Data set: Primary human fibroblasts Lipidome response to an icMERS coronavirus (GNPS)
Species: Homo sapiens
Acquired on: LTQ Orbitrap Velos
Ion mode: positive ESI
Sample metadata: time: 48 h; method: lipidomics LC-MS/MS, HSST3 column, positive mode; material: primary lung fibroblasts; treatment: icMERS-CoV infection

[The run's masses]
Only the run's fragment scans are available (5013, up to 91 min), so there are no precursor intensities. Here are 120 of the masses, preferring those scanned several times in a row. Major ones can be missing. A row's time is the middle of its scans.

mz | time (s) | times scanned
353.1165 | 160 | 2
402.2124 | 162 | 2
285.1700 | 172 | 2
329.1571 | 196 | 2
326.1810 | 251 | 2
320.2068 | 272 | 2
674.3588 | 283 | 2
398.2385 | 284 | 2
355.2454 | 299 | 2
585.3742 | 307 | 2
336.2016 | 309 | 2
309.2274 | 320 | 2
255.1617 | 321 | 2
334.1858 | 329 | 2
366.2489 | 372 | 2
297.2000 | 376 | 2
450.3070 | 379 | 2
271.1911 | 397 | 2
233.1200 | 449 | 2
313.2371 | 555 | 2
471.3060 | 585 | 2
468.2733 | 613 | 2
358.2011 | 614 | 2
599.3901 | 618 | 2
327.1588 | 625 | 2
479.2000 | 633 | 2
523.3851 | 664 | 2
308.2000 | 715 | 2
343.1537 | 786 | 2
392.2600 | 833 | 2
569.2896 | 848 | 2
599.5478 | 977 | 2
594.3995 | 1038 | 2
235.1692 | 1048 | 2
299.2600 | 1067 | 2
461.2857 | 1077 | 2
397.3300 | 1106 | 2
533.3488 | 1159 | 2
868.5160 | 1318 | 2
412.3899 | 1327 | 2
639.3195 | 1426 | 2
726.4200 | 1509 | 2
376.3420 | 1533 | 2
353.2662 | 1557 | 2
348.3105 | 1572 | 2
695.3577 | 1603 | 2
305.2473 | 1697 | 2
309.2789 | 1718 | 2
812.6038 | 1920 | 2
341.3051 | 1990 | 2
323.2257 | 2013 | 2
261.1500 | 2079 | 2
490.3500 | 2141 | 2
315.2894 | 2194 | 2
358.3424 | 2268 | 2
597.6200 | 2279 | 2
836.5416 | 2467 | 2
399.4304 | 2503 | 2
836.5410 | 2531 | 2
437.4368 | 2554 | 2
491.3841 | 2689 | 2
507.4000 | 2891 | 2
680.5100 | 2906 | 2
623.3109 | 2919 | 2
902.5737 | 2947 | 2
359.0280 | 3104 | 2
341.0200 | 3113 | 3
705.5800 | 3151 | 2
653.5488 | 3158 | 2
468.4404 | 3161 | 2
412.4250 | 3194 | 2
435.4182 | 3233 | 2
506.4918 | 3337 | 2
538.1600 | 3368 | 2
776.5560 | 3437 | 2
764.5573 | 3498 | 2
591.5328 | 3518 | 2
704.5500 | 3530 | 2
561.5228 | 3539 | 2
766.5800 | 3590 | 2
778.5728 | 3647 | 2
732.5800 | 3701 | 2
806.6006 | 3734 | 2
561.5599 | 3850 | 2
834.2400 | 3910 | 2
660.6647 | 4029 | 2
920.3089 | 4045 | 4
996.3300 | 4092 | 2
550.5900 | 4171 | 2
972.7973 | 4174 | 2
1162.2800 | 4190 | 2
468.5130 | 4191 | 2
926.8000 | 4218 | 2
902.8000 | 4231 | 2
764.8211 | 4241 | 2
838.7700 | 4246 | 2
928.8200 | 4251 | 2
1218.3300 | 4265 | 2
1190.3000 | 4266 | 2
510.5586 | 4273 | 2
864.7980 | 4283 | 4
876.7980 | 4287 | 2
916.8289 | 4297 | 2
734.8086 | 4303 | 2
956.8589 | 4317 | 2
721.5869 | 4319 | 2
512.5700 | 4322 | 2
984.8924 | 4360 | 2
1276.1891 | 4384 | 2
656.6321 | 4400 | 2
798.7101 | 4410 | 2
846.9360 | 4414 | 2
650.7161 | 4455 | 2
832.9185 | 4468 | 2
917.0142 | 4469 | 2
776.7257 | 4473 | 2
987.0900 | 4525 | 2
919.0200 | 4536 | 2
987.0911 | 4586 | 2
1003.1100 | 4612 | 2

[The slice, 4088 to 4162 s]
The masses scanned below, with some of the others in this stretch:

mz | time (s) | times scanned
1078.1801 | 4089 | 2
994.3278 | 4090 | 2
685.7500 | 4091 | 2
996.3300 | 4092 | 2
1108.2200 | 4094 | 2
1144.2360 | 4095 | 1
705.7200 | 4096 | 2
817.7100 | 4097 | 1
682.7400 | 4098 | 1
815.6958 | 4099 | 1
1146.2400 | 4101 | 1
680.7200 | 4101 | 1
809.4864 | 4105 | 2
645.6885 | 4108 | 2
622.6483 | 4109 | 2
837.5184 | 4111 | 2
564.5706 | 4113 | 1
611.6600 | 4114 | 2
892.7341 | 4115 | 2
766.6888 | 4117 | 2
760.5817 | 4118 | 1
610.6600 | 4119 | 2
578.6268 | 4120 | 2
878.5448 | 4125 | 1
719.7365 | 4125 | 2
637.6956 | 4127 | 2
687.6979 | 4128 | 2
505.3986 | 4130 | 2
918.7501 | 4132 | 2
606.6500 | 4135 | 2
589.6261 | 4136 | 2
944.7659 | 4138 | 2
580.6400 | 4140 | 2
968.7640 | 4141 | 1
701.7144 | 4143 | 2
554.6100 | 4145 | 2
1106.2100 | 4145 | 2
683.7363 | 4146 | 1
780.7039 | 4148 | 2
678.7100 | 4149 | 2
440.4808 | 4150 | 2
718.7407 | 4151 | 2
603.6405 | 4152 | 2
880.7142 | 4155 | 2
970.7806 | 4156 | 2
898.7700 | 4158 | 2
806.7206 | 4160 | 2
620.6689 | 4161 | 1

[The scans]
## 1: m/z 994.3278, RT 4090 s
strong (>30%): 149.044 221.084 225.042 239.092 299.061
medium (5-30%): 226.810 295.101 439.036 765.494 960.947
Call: Likely siloxane background ion. This scan alone may not settle the call. Confidence 0.93.

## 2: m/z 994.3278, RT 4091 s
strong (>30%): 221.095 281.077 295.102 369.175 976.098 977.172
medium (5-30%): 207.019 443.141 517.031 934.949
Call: Likely siloxane background ion. This scan alone may not settle the call. Confidence 0.93.

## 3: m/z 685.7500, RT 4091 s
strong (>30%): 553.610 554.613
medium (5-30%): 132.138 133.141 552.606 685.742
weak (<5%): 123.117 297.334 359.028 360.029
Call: Likely inorganic or metal-containing ion. This scan alone may not settle the call. Confidence 0.68.

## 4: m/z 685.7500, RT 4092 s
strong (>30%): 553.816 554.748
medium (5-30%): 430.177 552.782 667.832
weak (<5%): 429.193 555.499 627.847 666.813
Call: Likely inorganic or metal-containing ion. This scan alone may not settle the call. Confidence 0.63.

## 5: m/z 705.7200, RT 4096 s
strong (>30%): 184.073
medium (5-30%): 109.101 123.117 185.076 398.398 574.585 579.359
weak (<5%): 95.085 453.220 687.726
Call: Fragments with one fitting formula: 123.117 C9H15+, 109.101 C8H13+.

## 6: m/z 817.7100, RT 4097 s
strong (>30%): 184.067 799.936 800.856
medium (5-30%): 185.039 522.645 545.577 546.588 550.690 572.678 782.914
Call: Tentative composition C47H98N2O6P+.

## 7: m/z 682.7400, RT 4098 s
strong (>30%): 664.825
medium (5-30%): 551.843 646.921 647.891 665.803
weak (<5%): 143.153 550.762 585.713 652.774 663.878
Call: Likely inorganic or metal-containing ion. This scan alone may not settle the call. Confidence 0.76.

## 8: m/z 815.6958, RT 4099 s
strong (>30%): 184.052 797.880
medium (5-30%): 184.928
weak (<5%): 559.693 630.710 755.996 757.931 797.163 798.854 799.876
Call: Likely formula C47H95N2O6P ([M+H]+, ion C47H96N2O6P+). This scan alone may not settle the call. Confidence 0.92.

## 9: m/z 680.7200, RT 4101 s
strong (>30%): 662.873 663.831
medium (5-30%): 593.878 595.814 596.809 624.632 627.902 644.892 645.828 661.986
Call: Likely inorganic or metal-containing ion. This scan alone may not settle the call. Confidence 0.71.

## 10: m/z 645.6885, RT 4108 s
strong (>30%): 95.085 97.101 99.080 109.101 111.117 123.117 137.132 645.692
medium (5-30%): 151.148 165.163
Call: Tentative composition C45H89O+. Confidence 0.56.
Fragment ions:
95.085 C7H11+
97.101 C7H13+
99.080 C6H11O+
109.101 C8H13+
111.117 C8H15+
123.117 C9H15+
137.132 C10H17+
151.148 C11H19+
165.163 C12H21+
645.692 C45H89O+ precursor

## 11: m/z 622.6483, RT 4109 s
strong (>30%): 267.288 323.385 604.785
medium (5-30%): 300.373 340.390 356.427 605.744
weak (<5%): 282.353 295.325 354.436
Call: Tentative composition C41H84NO2+. Much of the strong signal is not assigned to this ion.

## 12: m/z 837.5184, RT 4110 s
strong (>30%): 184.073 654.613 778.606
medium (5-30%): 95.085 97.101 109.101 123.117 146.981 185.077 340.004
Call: Fragments with one fitting formula: 123.117 C9H15+, 109.101 C8H13+, 97.101 C7H13+, 95.085 C7H11+.

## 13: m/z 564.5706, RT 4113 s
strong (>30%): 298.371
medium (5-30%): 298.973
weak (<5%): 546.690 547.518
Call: Tentative composition C37H74NO2+. This scan alone may not settle the call. Much of the strong signal is not assigned to this ion.

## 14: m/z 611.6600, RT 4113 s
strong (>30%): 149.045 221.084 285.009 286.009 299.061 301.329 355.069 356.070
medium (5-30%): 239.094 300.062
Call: Unknown.

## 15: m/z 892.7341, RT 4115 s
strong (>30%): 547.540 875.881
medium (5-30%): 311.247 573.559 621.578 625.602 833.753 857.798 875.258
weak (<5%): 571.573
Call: Tentative composition C57H98NO6+.
Fragment ions:
547.540 C37H71O2+
573.559 C39H73O2+
621.578 C40H77O4+

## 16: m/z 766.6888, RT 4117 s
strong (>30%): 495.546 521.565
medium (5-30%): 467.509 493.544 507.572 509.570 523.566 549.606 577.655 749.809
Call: The ion is C47H92NO6+. This scan alone may not settle the call. Confidence 0.98.
Fragment ions:
495.546 C34H71O+
521.565 C36H73O+

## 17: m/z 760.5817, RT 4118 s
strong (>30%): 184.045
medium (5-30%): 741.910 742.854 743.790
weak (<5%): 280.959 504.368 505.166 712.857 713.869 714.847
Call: The ion is C42H83NO8P+. This scan alone may not settle the call.

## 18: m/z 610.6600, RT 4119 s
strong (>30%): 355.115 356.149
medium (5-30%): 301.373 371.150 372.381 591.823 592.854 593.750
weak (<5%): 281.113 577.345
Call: Likely siloxane background ion. This scan alone may not settle the call. Confidence 0.93.

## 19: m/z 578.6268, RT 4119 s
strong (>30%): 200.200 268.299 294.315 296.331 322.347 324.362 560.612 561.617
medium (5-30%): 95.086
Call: Tentative composition C39H80NO+. This scan alone may not settle the call. Confidence 0.66.
Fragment ions:
95.086 C7H11+
200.200 C12H26NO+
268.299 C18H38N+
294.315 C20H40N+
296.331 C20H42N+
322.347 C22H44N+
324.362 C22H46N+
560.612 C39H78N+

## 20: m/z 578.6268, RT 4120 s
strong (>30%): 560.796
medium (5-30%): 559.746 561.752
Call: Tentative composition C39H80NO+. This scan alone may not settle the call.

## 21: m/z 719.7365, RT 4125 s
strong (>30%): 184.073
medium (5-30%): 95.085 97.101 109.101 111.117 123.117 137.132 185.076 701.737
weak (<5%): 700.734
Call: Fragments with one fitting formula: 123.117 C9H15+, 111.117 C8H15+, 109.101 C8H13+, 97.101 C7H13+, 95.085 C7H11+.

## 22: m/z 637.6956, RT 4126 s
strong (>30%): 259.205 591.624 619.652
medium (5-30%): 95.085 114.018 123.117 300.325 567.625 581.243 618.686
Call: Fragments with one fitting formula: 123.117 C9H15+, 114.018 C4H4NO3+, 95.085 C7H11+.

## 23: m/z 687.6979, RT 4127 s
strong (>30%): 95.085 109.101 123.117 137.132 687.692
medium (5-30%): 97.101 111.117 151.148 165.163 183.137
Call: Ranked ion formulas (unconfirmed): C47H91O2+ 0.89. Assuming C47H91O2+: peaks explained: 183.137 C11H19O2+, 165.163 C12H21+, 151.148 C11H19+, 137.132 C10H17+, 123.117 C9H15+, 111.117 C8H15+, 109.101 C8H13+, 97.101 C7H13+, 95.085 C7H11+.

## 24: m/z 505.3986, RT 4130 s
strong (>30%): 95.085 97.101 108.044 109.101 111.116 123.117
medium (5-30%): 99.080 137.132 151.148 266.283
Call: Ranked ion formulas (unconfirmed): C30H53N2O4+ 0.47. Fragments with one fitting formula: 151.148 C11H19+, 137.132 C10H17+, 123.117 C9H15+, 111.116 C8H15+, 109.101 C8H13+, 97.101 C7H13+, 95.085 C7H11+.

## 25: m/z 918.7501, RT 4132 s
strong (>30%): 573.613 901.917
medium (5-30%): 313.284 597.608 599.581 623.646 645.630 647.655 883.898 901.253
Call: Tentative composition C59H100NO6+.

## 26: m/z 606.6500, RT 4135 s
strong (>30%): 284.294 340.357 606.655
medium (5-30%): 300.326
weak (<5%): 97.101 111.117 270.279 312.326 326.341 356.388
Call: Tentative composition C41H84NO+. Confidence 0.67.
Fragment ions:
284.294 C18H38NO+
300.326 C19H42NO+
312.326 C20H42NO+
340.357 C22H46NO+
356.388 C23H50NO+
606.655 C41H84NO+ precursor
Chance of each structure for C41H83NO [M+H]+:
CCCCCCCCCCCCCCCCCCCCCC(=O)NCCCCCCCCCCCCCCCCCCC (in silico) 7%
CCCCCCCCCCCCCCCCCCCCCCCNC(=O)CCCCCCCCCCCCCCCCC (in silico) 5%
not listed 88%

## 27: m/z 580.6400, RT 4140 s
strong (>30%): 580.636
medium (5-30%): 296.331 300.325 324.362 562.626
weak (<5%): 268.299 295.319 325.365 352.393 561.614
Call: Likely formula C39H81NO ([M+H]+, ion C39H82NO+). Confidence 0.72.
Fragment ions:
268.299 C18H38N+
296.331 C20H42N+
300.325 C19H42NO+
324.362 C22H46N+
352.393 C24H50N+
562.626 C39H80N+
580.636 C39H82NO+ precursor

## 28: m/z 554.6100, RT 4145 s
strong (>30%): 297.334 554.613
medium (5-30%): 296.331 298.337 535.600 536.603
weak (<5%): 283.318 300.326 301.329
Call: Likely inorganic or metal-containing ion. This scan alone may not settle the call. Confidence 0.74.

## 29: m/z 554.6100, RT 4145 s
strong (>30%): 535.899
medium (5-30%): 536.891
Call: Likely inorganic or metal-containing ion. This scan alone may not settle the call. Confidence 0.75.

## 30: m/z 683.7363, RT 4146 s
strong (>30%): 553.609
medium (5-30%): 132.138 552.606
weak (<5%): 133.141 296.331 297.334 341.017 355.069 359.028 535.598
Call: Likely inorganic or metal-containing ion. This scan alone may not settle the call. Confidence 0.76.

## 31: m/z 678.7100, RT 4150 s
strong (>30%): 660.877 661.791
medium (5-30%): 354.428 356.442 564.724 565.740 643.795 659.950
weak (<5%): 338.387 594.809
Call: The ion is C45H92NO2+. This scan alone may not settle the call.

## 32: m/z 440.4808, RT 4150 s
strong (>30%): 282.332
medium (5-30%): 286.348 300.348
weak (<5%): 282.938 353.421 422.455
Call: The ion is C29H62NO+. This scan alone may not settle the call. Much of the strong signal is not assigned to this ion.

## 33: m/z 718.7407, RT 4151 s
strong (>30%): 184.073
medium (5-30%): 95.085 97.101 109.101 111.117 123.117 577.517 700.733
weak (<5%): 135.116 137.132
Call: Losses from the precursor: H2O to 700.733. Fragments with one fitting formula: 123.117 C9H15+, 111.117 C8H15+, 109.101 C8H13+, 97.101 C7H13+, 95.085 C7H11+.

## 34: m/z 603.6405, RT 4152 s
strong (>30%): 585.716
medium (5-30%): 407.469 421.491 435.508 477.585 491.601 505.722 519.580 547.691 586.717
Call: Tentative composition C42H83O+. This scan alone may not settle the call.

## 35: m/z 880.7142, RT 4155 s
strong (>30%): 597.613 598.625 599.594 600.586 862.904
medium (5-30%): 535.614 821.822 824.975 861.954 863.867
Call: Likely the lipid PC O-44:4 (C52H98NO7P, [M+H]+). This scan alone may not settle the call. Confidence 0.89.
Fragment ions:
535.614 C38H79+
598.625 C42H80N+
599.594 C38H79O4+

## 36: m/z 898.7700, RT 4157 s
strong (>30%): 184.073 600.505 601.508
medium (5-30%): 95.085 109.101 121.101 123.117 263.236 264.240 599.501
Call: Fragments with one fitting formula: 123.117 C9H15+, 121.101 C9H13+, 109.101 C8H13+, 95.085 C7H11+.

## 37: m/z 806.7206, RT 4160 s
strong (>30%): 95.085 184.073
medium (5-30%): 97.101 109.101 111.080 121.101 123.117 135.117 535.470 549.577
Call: Lipid: TG 47:2 (C50H92O6, [M+NH4]+). Only the total of carbons and double bonds is known.
Fragment ions:
95.085 C7H11+
97.101 C7H13+
109.101 C8H13+
111.080 C7H11O+
121.101 C9H13+
123.117 C9H15+
135.117 C10H15+
535.470 C34H63O4+

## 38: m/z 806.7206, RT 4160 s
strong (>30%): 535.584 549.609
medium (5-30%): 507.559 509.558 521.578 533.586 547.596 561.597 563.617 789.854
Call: Likely formula C50H92O6 ([M+NH4]+, ion C50H96NO6+). This scan alone may not settle the call. Confidence 0.89.
Fragment ions:
535.584 C37H75O+
561.597 C39H77O+

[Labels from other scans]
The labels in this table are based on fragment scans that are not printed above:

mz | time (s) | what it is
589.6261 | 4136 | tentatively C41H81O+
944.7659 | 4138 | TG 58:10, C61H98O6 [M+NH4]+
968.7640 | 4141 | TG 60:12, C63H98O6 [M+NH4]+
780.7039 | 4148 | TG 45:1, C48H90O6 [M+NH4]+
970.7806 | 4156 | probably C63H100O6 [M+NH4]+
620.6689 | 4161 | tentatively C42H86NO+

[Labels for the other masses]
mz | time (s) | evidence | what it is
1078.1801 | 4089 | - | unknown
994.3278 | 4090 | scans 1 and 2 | probably a siloxane background ion
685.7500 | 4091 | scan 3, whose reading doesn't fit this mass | unknown
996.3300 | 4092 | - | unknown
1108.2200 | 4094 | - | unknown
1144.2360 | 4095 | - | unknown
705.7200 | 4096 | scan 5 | unknown
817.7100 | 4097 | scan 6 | tentatively C47H98N2O6P+
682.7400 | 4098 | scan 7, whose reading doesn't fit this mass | unknown
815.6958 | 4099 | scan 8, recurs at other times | probably C47H95N2O6P [M+H]+ (perhaps background, or a peak's tail)
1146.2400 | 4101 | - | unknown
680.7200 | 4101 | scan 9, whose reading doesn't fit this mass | unknown
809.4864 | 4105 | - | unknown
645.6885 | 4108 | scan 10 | tentatively C45H89O+
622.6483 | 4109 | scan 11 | tentatively C41H84NO2+ (the spectrum may be mixed)
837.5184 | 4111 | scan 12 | unknown
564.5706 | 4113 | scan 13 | tentatively C37H74NO2+ (the spectrum may be mixed)
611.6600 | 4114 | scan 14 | unknown
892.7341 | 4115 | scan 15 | tentatively C57H98NO6+
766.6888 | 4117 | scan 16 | probably C47H92NO6+
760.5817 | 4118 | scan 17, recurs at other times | probably C42H83NO8P+ (perhaps background, or a peak's tail)
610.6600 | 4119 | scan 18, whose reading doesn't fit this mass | unknown
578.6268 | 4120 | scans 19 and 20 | tentatively C39H80NO+
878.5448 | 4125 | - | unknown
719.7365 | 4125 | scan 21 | unknown
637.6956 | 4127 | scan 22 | unknown
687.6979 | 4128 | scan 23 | unknown
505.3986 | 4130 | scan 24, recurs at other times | unknown (perhaps background, or a peak's tail)
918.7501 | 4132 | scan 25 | tentatively C59H100NO6+
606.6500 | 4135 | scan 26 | tentatively C41H84NO+
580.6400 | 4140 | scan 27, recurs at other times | probably C39H81NO [M+H]+ (perhaps background, or a peak's tail)
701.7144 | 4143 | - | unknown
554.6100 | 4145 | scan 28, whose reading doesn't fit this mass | unknown
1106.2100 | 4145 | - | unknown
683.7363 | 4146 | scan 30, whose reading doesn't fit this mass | unknown
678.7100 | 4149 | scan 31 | probably C45H92NO2+
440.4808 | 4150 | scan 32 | probably C29H62NO+ (the spectrum may be mixed)
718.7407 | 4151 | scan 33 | unknown
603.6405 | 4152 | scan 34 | tentatively C42H83O+
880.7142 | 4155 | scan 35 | likely PC O-44:4, C52H98NO7P [M+H]+
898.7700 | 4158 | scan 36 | unknown
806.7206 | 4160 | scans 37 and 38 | TG 47:2, C50H92O6 [M+NH4]+